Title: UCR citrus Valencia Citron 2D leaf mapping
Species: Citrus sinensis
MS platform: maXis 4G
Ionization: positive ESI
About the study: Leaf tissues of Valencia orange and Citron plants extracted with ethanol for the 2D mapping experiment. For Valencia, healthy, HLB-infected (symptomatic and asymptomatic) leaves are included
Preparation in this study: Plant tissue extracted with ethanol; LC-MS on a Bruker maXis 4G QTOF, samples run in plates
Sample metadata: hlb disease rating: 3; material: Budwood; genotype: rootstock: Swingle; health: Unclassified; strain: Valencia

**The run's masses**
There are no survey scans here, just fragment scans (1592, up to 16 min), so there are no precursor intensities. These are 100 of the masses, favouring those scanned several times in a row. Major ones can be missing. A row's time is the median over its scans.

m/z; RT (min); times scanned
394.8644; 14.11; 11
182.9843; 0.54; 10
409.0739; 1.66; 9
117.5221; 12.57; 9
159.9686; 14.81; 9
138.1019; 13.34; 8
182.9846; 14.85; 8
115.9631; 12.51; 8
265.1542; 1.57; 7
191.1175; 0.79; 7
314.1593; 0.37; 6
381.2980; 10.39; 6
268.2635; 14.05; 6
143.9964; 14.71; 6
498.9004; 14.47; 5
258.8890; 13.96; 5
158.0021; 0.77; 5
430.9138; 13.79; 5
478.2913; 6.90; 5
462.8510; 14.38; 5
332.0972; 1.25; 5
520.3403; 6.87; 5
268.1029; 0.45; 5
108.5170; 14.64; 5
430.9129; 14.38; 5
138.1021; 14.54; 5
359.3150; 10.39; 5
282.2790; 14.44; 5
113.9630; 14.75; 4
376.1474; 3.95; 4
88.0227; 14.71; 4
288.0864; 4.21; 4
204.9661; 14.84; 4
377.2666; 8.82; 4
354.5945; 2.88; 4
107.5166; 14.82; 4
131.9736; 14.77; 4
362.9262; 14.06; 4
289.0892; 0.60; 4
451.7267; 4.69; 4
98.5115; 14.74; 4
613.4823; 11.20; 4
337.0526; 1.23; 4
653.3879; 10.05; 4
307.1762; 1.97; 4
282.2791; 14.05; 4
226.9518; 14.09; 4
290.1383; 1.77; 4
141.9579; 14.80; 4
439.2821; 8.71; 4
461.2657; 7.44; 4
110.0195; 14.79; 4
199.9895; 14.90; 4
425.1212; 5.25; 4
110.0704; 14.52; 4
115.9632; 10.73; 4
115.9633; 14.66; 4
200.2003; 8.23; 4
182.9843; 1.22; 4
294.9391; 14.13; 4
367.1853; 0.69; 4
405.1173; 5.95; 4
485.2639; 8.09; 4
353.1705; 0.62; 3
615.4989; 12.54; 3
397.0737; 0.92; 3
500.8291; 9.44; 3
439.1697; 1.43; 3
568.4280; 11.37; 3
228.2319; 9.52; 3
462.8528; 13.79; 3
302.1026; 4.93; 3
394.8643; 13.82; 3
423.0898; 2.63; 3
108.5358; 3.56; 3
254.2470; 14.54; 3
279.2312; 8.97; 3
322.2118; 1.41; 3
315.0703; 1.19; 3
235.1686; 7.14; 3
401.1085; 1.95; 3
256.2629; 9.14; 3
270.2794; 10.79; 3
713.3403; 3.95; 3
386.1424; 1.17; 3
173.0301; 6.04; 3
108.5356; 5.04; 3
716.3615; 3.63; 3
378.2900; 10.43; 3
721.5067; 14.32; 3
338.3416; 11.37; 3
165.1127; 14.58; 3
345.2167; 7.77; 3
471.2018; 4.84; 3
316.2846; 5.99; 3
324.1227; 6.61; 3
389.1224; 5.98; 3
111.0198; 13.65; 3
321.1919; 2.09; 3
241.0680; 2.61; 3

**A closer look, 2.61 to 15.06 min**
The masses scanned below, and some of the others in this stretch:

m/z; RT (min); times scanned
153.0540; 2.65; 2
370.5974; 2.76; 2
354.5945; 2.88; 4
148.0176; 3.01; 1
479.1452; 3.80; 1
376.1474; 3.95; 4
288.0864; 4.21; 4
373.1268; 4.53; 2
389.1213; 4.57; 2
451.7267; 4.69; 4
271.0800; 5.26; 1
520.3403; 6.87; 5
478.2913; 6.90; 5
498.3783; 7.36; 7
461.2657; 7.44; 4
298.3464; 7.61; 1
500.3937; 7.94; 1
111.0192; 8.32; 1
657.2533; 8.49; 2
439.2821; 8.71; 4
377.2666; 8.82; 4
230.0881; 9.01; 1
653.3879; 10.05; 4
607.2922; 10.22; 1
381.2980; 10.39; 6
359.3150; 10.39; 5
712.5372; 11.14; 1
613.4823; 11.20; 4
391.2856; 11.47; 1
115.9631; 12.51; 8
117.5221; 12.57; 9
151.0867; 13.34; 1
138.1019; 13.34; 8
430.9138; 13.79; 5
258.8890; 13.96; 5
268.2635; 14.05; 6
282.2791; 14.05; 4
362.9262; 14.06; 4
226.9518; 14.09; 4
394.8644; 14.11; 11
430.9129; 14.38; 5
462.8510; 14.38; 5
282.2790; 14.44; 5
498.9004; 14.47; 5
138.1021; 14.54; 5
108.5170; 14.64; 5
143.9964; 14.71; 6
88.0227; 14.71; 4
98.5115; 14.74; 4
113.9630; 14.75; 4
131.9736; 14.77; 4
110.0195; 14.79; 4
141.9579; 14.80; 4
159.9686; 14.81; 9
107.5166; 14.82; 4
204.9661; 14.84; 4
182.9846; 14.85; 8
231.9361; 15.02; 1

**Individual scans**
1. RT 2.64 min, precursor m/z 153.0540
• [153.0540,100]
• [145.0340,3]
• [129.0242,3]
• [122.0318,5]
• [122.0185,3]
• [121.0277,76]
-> C8H9O3+; most likely C8H8O3 as [M+H]+. No structure assigned. (p = 0.87).
Peak assignments:
  153.0540 = C8H9O3+ precursor
  121.0277 = C7H5O2+ (loss of CH4O)
Possible structures for C8H8O3 [M+H]+ (probability):
  methyl oxepine-4-carboxylate, COC(=O)C1=CC=COC=C1 0.37
  Methyl salicylate, COC(=O)c1ccccc1O 0.11
  other 0.52

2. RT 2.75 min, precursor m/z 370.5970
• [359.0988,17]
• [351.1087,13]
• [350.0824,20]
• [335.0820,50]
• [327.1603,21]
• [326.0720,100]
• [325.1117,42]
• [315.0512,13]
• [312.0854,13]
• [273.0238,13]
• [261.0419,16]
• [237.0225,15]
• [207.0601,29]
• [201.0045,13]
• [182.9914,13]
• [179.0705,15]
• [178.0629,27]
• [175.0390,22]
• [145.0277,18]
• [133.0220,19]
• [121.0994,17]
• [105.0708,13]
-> Low-mass fragments fit 105.0708 C8H9+.

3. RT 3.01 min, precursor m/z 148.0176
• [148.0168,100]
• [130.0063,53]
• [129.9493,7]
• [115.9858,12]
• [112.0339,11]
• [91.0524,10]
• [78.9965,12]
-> Tentative formulas, best first: C3H6N3O2S+, score 0.70. If right, neutral C3H5N3O2S, [M+H]+. Mass differences fit H2O to 130.0063.

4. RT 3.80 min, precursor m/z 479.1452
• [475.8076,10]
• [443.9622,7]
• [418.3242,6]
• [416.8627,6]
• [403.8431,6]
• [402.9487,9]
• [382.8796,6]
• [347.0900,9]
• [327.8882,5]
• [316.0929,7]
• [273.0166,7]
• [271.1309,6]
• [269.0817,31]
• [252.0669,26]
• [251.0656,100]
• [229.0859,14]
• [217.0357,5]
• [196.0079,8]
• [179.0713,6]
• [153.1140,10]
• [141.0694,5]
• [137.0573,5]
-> Ion formula C28H24NaO6+; adduct and structure open. A better scan would help confirm this. (p = 0.92).
Peak assignments:
  269.0817 = C16H13O4+
  251.0656 = C14H12NaO3+
  229.0859 = C14H13O3+
  179.0713 = C10H11O3+
  141.0694 = C11H9+
  137.0573 = C6H10NaO2+

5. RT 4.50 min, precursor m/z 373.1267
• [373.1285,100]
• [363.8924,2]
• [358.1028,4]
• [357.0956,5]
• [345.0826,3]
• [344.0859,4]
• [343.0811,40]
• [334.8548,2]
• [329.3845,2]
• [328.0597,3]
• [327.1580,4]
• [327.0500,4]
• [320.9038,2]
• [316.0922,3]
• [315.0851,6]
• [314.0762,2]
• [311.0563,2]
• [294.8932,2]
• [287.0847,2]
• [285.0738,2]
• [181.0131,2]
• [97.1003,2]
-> C20H21O7+; most likely C20H20O7 as [M+H]+. No structure assigned. (p = 0.84).
Peak assignments:
  373.1285 = C20H21O7+ precursor
  357.0956 = C19H17O7+ (loss of CH4)
  343.0811 = C18H15O7+ (loss of C2H6)
  315.0851 = C17H15O6+ (loss of C3H6O)
  311.0563 = C17H11O6+
  285.0738 = C16H13O5+ (loss of C4H8O2)
  97.1003 = C7H13+

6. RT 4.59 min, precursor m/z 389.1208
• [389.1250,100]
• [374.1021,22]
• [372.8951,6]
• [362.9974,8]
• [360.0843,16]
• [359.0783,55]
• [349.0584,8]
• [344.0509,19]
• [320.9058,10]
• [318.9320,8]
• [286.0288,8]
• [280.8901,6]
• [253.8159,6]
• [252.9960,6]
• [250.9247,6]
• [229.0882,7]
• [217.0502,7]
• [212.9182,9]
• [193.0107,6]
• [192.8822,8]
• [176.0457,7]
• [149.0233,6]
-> Ion formula C20H21O8+; adduct and structure open. A better scan would help confirm this.

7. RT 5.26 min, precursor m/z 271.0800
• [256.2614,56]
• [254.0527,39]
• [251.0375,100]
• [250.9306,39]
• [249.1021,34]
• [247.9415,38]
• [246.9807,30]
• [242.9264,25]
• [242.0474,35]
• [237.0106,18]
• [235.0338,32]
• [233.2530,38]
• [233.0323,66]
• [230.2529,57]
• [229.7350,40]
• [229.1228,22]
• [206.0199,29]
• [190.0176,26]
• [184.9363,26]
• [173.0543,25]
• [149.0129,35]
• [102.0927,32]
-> Mass differences fit NH3 to 254.0527.

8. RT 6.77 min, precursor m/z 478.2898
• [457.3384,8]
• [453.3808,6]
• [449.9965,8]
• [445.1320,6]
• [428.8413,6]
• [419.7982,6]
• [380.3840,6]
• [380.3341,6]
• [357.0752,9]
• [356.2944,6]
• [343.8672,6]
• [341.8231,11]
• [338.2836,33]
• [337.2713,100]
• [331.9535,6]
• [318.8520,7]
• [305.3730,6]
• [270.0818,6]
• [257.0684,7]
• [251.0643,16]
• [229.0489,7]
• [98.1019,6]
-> A weak lead: LPE 18:2, C23H44NO7P, [M+H]+. (p = 0.58).
Peak assignments:
  338.2836 = C17H41NO3P+
  337.2713 = C21H37O3+

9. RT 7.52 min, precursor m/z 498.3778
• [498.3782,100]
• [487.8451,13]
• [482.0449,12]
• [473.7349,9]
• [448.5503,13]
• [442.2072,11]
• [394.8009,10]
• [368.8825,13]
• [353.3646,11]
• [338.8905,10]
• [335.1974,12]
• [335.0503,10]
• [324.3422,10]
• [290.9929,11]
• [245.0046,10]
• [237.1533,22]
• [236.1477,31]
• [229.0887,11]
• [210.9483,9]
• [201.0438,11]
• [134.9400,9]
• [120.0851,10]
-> Ion formula probably C28H52NO6+. A better scan would help confirm this.

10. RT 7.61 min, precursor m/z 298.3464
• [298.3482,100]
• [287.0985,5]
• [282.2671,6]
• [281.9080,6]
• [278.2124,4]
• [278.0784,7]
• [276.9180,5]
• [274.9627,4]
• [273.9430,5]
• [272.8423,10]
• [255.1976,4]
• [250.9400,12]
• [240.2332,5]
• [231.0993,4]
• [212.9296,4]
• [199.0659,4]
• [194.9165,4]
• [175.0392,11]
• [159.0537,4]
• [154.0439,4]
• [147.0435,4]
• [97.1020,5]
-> Ion formula probably C20H44N+.

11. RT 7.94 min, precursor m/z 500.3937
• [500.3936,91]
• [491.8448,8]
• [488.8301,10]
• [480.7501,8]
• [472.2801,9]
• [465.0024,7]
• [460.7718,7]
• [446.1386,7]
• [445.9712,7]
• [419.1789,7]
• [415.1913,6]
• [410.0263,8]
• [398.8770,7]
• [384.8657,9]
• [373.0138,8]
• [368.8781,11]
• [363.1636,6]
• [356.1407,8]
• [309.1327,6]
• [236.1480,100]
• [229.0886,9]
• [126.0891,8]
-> Ion formula probably C28H54NO6+. (p = 0.79).
Peak assignments:
  500.3936 = C28H54NO6+ precursor
  236.1480 = C10H22NO5+

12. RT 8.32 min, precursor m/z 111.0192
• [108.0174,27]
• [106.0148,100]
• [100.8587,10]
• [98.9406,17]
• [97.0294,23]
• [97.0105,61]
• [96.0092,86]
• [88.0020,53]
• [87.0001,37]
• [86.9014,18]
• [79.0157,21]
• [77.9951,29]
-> Low-mass fragments fit 96.0092 C4H2NO2+.

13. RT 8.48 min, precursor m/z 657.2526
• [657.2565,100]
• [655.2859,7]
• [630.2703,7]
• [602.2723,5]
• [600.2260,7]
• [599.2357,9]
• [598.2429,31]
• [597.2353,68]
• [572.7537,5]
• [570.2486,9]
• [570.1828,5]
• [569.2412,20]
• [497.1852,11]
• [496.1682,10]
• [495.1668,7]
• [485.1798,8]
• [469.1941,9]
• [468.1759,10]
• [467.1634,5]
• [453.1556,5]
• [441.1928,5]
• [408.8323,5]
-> Ion formula probably C35H37N4O9+. This ion alone may not settle the call. (p = 0.52).
Peak assignments:
  657.2565 = C35H37N4O9+ precursor
  600.2260 = C34H34NO9+ (loss of CH3N3)
  599.2357 = C34H35N2O8+ (loss of CH2N2O)
  597.2353 = C33H33N4O7+ (loss of C2H4O2)
  570.1828 = C31H28N3O8+ (loss of C4H9NO)
  569.2412 = C32H33N4O6+ (loss of C3H4O3)

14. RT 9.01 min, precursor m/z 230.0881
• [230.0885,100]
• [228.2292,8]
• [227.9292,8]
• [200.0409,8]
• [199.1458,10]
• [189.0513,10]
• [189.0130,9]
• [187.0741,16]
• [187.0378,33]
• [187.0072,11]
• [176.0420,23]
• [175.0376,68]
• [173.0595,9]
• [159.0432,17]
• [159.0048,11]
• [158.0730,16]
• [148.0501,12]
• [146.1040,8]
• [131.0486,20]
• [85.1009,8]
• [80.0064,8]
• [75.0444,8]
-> No annotation.

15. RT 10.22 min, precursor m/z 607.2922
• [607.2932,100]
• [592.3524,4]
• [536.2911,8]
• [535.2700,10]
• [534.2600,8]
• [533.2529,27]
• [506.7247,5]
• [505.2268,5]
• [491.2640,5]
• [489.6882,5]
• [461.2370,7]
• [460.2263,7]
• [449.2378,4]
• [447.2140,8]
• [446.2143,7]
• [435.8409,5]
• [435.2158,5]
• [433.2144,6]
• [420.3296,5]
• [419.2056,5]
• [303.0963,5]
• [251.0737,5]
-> C36H39N4O5+; most likely C36H38N4O5 as [M+H]+. No structure assigned. (p = 0.75). Class: Tetrapyrroles and derivatives. A better scan would help confirm this.
Peak assignments:
  607.2932 = C36H39N4O5+ precursor
  536.2911 = C34H38N3O3+ (loss of C2HNO2)
  535.2700 = C33H35N4O3+ (loss of C3H4O2)
  534.2600 = C35H36NO4+ (loss of CH3N3O)
  533.2529 = C33H33N4O3+ (loss of C3H6O2)
  505.2268 = C31H29N4O3+
  491.2640 = C28H35N4O4+
  461.2370 = C30H29N4O+
  446.2143 = C31H28NO2+
  419.2056 = C24H27N4O3+
  303.0963 = C15H15N2O5+

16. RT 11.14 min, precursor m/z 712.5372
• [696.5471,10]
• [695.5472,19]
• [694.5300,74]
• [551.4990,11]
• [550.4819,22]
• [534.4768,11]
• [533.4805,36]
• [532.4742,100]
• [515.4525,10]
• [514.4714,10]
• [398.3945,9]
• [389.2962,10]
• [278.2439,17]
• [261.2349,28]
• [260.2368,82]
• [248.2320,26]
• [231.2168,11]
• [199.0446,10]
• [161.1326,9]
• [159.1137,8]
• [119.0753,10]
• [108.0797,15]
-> A weak lead: HexCer 34:3;O3, C40H73NO9, [M+H]+. (p = 0.61).
Peak assignments:
  694.5300 = C40H72NO8+ (loss of H2O)
  551.4990 = C35H67O4+
  550.4819 = C34H64NO4+
  532.4742 = C34H62NO3+
  260.2368 = C18H30N+
  199.0446 = C5H11O8+
  161.1326 = C12H17+
  108.0797 = C7H10N+

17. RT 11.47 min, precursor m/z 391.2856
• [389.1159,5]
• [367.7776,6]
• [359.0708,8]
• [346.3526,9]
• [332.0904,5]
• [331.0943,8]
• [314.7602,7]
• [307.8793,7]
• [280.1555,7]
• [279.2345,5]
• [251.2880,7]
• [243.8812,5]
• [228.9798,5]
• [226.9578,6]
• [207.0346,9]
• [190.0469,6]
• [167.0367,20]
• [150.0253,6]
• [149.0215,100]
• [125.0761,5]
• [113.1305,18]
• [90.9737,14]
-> C24H39O4+; most likely C24H38O4 as [M+H]+. No structure assigned. Some main peaks are unassigned, so the spectrum may be mixed.

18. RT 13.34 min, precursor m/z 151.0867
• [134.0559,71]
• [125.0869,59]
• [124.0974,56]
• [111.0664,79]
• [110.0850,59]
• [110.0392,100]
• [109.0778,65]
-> Ion formula probably C8H11N2O+.

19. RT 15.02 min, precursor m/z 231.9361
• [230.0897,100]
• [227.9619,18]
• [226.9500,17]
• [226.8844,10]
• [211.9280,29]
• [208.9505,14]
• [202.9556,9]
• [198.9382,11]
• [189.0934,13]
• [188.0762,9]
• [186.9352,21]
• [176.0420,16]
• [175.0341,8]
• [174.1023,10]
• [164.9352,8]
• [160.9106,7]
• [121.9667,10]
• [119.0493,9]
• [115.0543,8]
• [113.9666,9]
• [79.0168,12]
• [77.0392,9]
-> Not annotated.

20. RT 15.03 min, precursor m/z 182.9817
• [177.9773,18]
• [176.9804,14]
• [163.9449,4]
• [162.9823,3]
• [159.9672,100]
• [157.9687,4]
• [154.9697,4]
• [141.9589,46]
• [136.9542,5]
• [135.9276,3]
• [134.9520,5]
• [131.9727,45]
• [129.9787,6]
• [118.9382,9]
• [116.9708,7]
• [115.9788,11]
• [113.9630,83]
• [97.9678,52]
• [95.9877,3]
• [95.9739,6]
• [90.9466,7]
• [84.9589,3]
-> Likely inorganic or metal-containing ion. (p = 0.80)

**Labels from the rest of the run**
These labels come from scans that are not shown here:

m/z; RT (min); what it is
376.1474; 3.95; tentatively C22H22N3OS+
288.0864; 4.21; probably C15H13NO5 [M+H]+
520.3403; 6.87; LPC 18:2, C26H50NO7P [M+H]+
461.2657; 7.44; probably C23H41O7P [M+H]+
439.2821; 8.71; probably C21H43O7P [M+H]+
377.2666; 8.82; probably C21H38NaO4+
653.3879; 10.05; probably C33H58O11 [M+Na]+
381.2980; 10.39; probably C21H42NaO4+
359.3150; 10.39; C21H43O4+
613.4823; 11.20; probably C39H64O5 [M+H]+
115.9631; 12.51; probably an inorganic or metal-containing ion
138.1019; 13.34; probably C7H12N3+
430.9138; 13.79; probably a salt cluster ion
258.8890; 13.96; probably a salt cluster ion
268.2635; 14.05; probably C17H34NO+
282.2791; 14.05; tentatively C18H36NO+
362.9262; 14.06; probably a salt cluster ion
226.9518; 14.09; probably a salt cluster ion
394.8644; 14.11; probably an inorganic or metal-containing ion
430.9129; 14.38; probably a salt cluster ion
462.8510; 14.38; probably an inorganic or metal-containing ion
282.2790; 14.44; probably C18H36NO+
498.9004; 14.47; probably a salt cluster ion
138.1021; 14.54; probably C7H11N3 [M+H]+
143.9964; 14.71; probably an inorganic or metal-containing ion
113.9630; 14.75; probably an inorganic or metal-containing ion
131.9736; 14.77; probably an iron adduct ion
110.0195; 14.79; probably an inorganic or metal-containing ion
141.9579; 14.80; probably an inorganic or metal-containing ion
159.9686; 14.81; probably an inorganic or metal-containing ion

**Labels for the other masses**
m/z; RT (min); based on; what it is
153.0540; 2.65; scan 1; probably C8H8O3 [M+H]+
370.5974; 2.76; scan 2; no label
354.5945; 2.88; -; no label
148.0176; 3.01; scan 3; no label
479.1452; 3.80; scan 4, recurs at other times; probably C28H24NaO6+ (perhaps background, or a peak's tail)
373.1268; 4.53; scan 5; probably C20H20O7 [M+H]+
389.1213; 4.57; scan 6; probably C20H21O8+
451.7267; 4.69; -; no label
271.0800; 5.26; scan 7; no label
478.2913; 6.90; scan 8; tentatively LPE 18:2, C23H44NO7P [M+H]+
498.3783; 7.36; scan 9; tentatively C28H52NO6+
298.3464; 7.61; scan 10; tentatively C20H44N+
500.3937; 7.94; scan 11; tentatively C28H54NO6+
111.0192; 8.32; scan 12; no label
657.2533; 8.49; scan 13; tentatively C35H37N4O9+
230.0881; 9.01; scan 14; no label
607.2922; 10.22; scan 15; probably C36H38N4O5 [M+H]+
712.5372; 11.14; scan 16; tentatively HexCer 34:3;O3, C40H73NO9 [M+H]+
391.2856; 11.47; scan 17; probably C24H38O4 [M+H]+ (the spectrum may be mixed)
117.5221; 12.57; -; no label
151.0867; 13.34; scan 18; tentatively C8H11N2O+
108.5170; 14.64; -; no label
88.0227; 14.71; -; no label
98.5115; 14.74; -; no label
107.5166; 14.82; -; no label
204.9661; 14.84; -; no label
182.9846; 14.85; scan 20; probably an inorganic or metal-containing ion
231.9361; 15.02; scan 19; no label